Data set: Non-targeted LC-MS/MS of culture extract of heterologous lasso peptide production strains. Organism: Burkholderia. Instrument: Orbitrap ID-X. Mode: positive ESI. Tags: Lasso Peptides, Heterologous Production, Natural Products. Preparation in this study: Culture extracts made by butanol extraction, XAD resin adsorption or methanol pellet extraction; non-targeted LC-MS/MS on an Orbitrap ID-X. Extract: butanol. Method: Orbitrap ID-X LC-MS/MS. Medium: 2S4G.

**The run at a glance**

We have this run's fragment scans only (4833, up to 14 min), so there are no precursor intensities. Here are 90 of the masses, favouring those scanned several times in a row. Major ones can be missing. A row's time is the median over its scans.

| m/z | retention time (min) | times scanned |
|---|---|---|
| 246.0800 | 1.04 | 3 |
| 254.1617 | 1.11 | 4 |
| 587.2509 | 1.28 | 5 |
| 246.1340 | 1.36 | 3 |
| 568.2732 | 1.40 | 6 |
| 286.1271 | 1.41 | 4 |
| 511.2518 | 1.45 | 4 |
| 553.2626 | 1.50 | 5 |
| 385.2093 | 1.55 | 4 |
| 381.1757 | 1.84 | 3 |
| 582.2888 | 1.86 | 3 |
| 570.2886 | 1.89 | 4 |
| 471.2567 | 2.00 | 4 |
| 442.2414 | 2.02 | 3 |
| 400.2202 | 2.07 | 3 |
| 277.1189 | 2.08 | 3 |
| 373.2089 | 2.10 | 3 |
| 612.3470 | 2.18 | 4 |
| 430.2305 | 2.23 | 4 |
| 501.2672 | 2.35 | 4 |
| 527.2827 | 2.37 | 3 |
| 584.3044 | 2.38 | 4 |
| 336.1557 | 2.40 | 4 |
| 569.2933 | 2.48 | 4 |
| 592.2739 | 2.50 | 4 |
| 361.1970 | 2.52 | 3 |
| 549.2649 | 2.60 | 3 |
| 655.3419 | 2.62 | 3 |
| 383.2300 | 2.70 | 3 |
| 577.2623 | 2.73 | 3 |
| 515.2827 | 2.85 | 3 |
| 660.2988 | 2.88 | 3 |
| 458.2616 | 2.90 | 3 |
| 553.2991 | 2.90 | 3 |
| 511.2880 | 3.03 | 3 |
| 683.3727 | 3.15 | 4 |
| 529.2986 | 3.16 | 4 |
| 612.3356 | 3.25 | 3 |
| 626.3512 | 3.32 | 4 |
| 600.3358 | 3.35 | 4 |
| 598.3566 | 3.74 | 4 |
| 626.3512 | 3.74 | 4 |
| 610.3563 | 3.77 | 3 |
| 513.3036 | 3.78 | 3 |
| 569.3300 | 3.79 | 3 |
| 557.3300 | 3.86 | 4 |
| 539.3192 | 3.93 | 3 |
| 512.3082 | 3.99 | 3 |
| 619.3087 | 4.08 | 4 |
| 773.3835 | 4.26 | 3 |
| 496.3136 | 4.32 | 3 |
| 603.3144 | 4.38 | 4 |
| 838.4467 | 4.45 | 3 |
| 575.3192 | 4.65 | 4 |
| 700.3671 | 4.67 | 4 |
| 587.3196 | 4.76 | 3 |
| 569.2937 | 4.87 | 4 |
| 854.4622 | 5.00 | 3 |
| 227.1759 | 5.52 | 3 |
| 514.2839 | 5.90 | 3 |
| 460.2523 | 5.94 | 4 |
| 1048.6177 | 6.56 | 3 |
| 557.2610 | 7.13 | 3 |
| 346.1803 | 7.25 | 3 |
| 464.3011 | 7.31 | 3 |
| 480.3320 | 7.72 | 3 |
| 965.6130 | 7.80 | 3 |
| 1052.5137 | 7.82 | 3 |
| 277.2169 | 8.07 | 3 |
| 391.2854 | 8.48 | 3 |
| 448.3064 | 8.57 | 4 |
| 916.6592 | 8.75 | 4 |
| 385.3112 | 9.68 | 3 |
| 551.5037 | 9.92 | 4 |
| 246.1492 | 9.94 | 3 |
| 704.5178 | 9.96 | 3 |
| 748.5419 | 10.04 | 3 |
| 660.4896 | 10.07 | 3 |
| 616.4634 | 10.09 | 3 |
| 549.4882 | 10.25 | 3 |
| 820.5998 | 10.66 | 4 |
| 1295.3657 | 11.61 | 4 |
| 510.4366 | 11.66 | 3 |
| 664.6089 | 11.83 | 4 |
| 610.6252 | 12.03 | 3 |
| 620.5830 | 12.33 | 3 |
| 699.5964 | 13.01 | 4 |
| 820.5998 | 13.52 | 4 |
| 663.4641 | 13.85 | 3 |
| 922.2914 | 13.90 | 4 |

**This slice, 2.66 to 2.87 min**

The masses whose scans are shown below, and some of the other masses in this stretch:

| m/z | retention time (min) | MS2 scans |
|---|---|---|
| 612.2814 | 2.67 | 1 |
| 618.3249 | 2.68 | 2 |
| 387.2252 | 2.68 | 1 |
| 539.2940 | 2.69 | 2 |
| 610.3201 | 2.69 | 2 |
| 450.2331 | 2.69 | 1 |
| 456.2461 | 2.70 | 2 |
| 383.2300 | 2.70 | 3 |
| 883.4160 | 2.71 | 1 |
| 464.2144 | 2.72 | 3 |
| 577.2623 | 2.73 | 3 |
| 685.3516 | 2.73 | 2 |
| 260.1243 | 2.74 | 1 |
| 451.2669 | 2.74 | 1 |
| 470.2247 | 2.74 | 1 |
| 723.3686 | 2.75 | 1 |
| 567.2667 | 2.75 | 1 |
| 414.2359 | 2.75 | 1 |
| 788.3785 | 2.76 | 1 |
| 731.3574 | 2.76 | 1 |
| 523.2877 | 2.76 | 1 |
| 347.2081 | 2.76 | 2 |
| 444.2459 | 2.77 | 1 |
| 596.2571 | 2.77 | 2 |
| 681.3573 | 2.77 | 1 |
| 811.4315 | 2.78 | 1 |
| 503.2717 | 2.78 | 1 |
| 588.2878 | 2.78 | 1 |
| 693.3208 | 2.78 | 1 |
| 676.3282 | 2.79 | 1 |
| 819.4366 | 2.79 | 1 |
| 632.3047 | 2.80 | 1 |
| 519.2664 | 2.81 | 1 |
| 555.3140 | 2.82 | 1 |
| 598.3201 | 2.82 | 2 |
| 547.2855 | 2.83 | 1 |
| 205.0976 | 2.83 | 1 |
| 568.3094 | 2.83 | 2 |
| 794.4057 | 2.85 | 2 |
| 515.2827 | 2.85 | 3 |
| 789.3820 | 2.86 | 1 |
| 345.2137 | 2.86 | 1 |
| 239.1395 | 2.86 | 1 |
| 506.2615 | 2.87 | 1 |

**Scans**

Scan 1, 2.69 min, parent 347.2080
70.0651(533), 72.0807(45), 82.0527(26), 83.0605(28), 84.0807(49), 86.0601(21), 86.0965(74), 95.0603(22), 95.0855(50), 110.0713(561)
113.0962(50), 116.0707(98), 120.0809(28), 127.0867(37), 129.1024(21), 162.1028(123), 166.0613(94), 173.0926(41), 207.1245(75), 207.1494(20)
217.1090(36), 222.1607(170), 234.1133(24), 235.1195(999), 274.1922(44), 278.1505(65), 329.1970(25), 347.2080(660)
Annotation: Ion C18H27N4O3+; neutral C18H26N4O3, RDBE 8; structure open.
Peaks: 347.2080 C18H27N4O3+ precursor; 278.1505 C14H20N3O3+ (C4H7N lost); 274.1922 C16H24N3O+ (C2H3NO2 lost); 235.1195 C11H15N4O2+ (C7H12O lost); 222.1607 C12H20N3O+ (C6H7NO2 lost); 207.1245 C10H15N4O+ (C8H12O2 lost); 173.0926 C7H13N2O3+ (C11H14N2 lost); 166.0613 C7H8N3O2+ (C11H19NO lost); 162.1028 C9H12N3+ (C9H15NO3 lost); 116.0707 C5H10NO2+; 113.0962 C7H13O+; 110.0713 C5H8N3+; 95.0855 C7H11+; 86.0965 C5H12N+; 84.0807 C5H10N+; 72.0807 C4H10N+; 70.0651 C4H8N+

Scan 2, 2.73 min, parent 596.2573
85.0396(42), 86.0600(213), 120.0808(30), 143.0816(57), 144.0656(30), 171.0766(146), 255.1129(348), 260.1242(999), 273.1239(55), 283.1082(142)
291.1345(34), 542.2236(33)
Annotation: Small ions: 171.0766 C7H11N2O3+, 143.0816 C6H11N2O2+, 86.0600 C4H8NO+.

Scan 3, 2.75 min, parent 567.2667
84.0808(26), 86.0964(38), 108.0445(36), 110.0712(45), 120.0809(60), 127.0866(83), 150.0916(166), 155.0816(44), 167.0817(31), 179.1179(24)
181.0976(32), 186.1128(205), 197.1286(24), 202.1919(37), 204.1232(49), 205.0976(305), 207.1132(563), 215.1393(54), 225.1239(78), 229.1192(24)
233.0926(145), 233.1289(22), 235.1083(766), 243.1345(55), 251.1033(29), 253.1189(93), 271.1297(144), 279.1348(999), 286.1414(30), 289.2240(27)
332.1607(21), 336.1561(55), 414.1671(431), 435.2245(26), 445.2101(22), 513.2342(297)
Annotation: Precursor loses 3 H2O to 513.2342. Small ions: 150.0916 C9H12NO+, 127.0866 C6H11N2O+, 120.0809 C8H10N+.

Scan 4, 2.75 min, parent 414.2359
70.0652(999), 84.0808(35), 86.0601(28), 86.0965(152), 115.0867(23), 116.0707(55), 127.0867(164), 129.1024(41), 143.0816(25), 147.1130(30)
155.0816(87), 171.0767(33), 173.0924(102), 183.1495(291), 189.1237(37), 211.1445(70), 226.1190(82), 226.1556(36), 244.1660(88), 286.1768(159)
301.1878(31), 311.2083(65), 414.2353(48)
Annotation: Ion C18H32N5O6+, likely [M+H]+ of C18H31N5O6; structure open. Estimated probability 0.93.
Peaks: 414.2353 C18H32N5O6+ precursor; 311.2083 C15H27N4O3+ (C3H5NO3 lost); 286.1768 C13H24N3O4+ (C5H8N2O2 lost); 244.1660 C11H22N3O3+ (C7H10N2O3 lost); 226.1190 C10H16N3O3+ (C8H16N2O3 lost); 211.1445 C11H19N2O2+; 183.1495 C10H19N2O+; 173.0924 C7H13N2O3+; 155.0816 C7H11N2O2+; 129.1024 C6H13N2O+; 127.0867 C6H11N2O+; 116.0707 C5H10NO2+; 86.0965 C5H12N+; 70.0652 C4H8N+

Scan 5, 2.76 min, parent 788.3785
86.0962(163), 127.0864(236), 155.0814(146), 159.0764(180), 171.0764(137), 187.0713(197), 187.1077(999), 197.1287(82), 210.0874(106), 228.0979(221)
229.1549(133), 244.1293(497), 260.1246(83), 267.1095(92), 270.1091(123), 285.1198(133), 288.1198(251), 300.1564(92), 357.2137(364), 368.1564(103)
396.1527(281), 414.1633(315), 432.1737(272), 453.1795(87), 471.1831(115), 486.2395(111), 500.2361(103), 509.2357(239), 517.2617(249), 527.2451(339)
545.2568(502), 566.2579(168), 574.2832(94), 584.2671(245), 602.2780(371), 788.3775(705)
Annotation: Small ions: 171.0764 C7H11N2O3+, 159.0764 C6H11N2O3+, 155.0814 C7H11N2O2+, 127.0864 C6H11N2O+, 86.0962 C5H12N+.

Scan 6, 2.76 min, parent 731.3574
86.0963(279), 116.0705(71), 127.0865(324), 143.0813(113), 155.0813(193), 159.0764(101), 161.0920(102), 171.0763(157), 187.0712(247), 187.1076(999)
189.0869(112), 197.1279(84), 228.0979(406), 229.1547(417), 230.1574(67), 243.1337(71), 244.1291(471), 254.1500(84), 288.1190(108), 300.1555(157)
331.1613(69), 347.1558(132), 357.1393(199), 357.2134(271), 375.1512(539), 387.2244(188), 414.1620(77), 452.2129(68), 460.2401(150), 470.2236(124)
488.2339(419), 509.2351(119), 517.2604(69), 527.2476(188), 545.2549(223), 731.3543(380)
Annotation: Small ions: 171.0763 C7H11N2O3+, 161.0920 C6H13N2O3+, 159.0764 C6H11N2O3+, 155.0813 C7H11N2O2+, 143.0813 C6H11N2O2+, 127.0865 C6H11N2O+, 116.0705 C5H10NO2+, 86.0963 C5H12N+. Formula candidates: C29H55N4O17+ 0.27.

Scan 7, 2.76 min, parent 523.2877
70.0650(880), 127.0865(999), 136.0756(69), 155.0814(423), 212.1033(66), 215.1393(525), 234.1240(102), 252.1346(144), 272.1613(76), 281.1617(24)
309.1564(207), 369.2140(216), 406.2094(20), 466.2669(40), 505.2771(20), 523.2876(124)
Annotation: Ion C24H39N6O7+, likely [M+H]+ of C24H38N6O7; structure open. Estimated probability 0.94. Class: Polypeptides.
Peaks: 523.2876 C24H39N6O7+ precursor; 466.2669 C22H36N5O6+ (C2H3NO lost); 369.2140 C17H29N4O5+ (C7H10N2O2 lost); 309.1564 C14H21N4O4+; 272.1613 C12H22N3O4+; 252.1346 C12H18N3O3+; 234.1240 C12H16N3O2+; 215.1393 C10H19N2O3+; 212.1033 C9H14N3O3+; 155.0814 C7H11N2O2+; 136.0756 C8H10NO+; 127.0865 C6H11N2O+; 70.0650 C4H8N+
Ranked candidates for C24H38N6O7 [M+H]+: 0.19 CC(C)C(NC(=O)C1CCCN1C(=O)CNC(=O)C1CCCN1C(=O)C1CCCN1C(=O)CN)C(=O)O (in silico); 0.81 none of these

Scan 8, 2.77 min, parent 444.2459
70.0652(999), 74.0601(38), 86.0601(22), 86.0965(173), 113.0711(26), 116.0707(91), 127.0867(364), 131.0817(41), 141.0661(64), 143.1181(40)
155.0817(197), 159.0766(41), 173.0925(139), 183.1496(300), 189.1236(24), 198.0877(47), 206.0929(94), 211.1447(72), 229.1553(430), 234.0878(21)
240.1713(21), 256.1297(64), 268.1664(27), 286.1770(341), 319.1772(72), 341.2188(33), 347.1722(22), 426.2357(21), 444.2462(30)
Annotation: Ion C19H34N5O7+, likely [M+H]+ of C19H33N5O7; structure open. Estimated probability 0.99.
Peaks: 444.2462 C19H34N5O7+ precursor; 319.1772 C16H23N4O3+; 286.1770 C13H24N3O4+ (C6H10N2O3 lost); 256.1297 C11H18N3O4+ (C8H16N2O3 lost); 229.1553 C11H21N2O3+; 211.1447 C11H19N2O2+; 206.0929 C10H12N3O2+; 198.0877 C8H12N3O3+; 183.1496 C10H19N2O+; 173.0925 C7H13N2O3+; 159.0766 C6H11N2O3+; 155.0817 C7H11N2O2+; 141.0661 C6H9N2O2+; 131.0817 C5H11N2O2+; 127.0867 C6H11N2O+; 116.0707 C5H10NO2+; 86.0965 C5H12N+; 70.0652 C4H8N+

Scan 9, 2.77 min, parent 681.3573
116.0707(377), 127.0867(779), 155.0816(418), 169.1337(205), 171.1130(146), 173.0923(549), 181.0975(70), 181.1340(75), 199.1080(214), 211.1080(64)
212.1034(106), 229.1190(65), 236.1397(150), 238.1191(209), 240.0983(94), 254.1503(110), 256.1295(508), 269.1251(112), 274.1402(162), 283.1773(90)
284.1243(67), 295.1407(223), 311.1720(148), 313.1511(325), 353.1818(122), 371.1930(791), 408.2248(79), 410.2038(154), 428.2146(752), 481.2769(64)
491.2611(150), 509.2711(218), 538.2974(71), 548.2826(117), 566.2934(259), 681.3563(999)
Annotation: Small ions: 173.0923 C7H13N2O3+, 171.1130 C8H15N2O2+, 169.1337 C9H17N2O+, 155.0816 C7H11N2O2+, 127.0867 C6H11N2O+, 116.0707 C5H10NO2+.

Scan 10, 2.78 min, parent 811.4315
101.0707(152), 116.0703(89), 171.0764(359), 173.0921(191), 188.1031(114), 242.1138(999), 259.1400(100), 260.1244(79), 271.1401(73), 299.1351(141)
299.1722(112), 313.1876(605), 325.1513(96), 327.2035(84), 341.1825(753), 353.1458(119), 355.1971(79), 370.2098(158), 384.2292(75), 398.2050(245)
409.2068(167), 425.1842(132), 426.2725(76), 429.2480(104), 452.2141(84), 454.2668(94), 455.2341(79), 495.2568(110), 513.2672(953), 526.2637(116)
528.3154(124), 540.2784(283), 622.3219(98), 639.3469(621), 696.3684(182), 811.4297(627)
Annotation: Small ions: 173.0921 C7H13N2O3+, 171.0764 C7H11N2O3+, 116.0703 C5H10NO2+, 101.0707 C4H9N2O+.

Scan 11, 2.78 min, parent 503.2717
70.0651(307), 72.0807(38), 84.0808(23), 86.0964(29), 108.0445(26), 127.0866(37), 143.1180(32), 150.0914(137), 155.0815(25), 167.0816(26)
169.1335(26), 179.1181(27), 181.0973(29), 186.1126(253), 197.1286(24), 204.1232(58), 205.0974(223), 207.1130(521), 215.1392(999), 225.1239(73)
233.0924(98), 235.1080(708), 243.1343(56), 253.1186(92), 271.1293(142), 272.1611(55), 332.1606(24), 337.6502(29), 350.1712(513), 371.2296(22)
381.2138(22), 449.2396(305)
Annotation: Precursor loses 3 H2O to 449.2396. Small ions: 150.0914 C9H12NO+, 70.0651 C4H8N+. Formula candidates: C22H39N4O9+ 0.25.

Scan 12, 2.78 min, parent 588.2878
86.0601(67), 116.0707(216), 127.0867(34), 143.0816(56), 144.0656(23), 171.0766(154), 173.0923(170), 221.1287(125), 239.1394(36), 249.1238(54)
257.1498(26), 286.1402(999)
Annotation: Small ions: 173.0923 C7H13N2O3+, 171.0766 C7H11N2O3+, 143.0816 C6H11N2O2+, 116.0707 C5H10NO2+, 86.0601 C4H8NO+. Formula candidates: C25H42N5O11+ 0.09.

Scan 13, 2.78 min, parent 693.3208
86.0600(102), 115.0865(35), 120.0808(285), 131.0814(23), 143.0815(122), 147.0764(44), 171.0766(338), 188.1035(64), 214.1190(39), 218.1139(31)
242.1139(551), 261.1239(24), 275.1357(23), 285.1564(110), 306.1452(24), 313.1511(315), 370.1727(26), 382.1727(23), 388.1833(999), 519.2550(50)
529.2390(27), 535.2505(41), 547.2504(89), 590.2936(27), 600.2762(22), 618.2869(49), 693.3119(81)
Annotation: Small ions: 171.0766 C7H11N2O3+, 143.0815 C6H11N2O2+, 120.0808 C8H10N+, 86.0600 C4H8NO+.

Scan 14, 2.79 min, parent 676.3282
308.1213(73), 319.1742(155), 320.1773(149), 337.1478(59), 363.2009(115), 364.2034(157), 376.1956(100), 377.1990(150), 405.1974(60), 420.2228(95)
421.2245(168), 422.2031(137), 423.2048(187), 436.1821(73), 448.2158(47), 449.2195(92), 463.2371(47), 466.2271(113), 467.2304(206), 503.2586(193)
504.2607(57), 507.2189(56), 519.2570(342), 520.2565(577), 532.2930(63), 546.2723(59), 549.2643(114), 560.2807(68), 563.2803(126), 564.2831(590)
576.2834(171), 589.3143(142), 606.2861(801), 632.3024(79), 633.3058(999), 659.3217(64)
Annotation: Ion C29H47N7NaO10+, likely [M+Na]+ of C29H47N7O10; structure open. This scan alone may not settle the call. Estimated probability 0.85.
Peaks: 549.2643 C23H38N6NaO8+ (C6H9NO2 lost); 463.2371 C17H36N4NaO9+; 377.1990 C10H29N6O9+

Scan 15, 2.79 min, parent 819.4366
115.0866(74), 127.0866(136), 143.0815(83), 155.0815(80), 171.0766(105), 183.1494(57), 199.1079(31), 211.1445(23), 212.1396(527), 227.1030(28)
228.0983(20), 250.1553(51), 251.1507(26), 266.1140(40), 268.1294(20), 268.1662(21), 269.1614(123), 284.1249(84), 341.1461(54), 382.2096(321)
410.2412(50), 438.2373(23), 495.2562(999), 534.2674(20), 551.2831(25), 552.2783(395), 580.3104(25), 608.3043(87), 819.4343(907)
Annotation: Small ions: 171.0766 C7H11N2O3+, 155.0815 C7H11N2O2+, 143.0815 C6H11N2O2+, 127.0866 C6H11N2O+, 115.0866 C5H11N2O+.

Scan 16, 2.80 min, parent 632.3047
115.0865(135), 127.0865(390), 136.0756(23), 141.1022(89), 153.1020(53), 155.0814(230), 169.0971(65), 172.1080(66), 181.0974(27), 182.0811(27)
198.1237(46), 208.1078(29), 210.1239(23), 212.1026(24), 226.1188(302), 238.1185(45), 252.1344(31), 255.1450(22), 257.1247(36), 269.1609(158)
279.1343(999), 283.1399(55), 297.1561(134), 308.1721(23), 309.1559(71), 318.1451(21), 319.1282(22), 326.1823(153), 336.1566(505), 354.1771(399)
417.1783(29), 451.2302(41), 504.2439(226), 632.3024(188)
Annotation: Ion C29H42N7O9+, likely [M+H]+ of C29H41N7O9; structure open. Estimated probability 0.73.
Peaks: 632.3024 C29H42N7O9+ precursor; 504.2439 C24H34N5O7+ (C5H8N2O2 lost); 451.2302 C20H31N6O6+ (C9H11NO3 lost); 309.1559 C14H21N4O4+; 297.1561 C13H21N4O4+; 269.1609 C12H21N4O3+; 238.1185 C11H16N3O3+; 226.1188 C10H16N3O3+; 198.1237 C9H16N3O2+; 172.1080 C7H14N3O2+; 169.0971 C8H13N2O2+; 155.0814 C7H11N2O2+; 153.1020 C8H13N2O+; 141.1022 C7H13N2O+; 127.0865 C6H11N2O+; 115.0865 C5H11N2O+
Ranked candidates for C29H41N7O9 [M+H]+: 0.17 NC(=O)CCC(NC(=O)C1CCCN1)C(=O)NC(CCC(N)=O)C(=O)N1CCCC1C(=O)NC(Cc1ccc(O)cc1)C(=O)O; 0.04 NCC(=O)NCC(=O)NCCCCC(NC(=O)C1CCC(=O)N1)C(=O)N1CCCC1C(=O)NC(Cc1ccc(O)cc1)C(=O)O (in silico); 0.79 none of these

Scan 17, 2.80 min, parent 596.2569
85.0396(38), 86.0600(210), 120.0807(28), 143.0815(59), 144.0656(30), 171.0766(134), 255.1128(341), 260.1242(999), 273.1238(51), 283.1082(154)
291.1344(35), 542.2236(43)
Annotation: Small ions: 171.0766 C7H11N2O3+, 143.0815 C6H11N2O2+, 86.0600 C4H8NO+.

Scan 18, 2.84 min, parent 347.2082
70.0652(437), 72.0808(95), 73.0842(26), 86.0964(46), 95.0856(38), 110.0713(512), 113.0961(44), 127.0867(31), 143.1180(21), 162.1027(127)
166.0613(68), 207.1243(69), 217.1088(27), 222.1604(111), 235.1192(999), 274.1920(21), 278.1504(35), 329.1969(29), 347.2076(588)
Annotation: Formula candidates: C18H27N4O3+ 0.90. Top candidate: [M+H]+ of C18H26N4O3. If C18H27N4O3+: assigned ions: 235.1192 C11H15N4O2+, 222.1604 C12H20N3O+, 207.1243 C10H15N4O+, 166.0613 C7H8N3O2+, 162.1027 C9H12N3+, 113.0961 C7H13O+, 110.0713 C5H8N3+, 86.0964 C5H12N+, 72.0808 C4H10N+, 70.0652 C4H8N+.

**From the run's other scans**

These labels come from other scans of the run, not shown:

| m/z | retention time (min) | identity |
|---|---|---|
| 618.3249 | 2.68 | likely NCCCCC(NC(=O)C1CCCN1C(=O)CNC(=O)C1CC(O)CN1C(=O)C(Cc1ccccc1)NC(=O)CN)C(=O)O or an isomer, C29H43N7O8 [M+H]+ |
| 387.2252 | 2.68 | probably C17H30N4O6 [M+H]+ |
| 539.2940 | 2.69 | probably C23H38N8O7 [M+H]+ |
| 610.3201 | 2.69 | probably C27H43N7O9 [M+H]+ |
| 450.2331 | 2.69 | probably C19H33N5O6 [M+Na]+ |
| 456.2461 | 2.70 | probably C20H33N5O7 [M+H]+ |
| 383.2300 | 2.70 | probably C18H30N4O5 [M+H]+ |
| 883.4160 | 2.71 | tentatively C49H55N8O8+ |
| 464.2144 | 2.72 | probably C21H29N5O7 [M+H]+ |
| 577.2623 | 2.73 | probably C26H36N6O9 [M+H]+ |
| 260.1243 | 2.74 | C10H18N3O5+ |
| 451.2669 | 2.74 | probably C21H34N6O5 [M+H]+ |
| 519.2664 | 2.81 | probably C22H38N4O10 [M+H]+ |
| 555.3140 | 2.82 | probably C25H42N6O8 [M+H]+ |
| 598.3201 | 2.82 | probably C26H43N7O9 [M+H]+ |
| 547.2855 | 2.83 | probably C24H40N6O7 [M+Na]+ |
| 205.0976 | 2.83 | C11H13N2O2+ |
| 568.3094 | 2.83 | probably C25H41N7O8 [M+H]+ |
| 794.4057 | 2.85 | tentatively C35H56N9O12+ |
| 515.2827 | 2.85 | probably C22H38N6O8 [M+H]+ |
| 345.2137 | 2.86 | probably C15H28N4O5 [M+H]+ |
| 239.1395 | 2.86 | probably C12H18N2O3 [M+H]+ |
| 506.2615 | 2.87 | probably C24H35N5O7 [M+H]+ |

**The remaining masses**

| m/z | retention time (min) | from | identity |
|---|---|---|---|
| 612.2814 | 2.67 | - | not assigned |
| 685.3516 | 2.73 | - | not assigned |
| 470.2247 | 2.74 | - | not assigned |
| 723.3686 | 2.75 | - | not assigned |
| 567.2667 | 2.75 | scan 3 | not assigned |
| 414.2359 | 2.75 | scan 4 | probably C18H31N5O6 [M+H]+ |
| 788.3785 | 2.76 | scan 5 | not assigned |
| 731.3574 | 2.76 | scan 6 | not assigned |
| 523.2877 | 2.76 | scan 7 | probably C24H38N6O7 [M+H]+ |
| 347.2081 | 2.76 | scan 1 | C18H27N4O3+ |
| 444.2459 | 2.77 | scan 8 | probably C19H33N5O7 [M+H]+ |
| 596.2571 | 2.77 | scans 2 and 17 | not assigned |
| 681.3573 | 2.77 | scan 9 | not assigned |
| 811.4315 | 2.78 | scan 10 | not assigned |
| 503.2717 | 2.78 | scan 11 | not assigned |
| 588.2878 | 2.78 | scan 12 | not assigned |
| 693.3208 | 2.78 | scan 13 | not assigned |
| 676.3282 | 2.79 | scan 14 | probably C29H47N7O10 [M+Na]+ |
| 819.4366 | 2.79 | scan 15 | not assigned |
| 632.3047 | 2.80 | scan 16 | probably C29H41N7O9 [M+H]+ |
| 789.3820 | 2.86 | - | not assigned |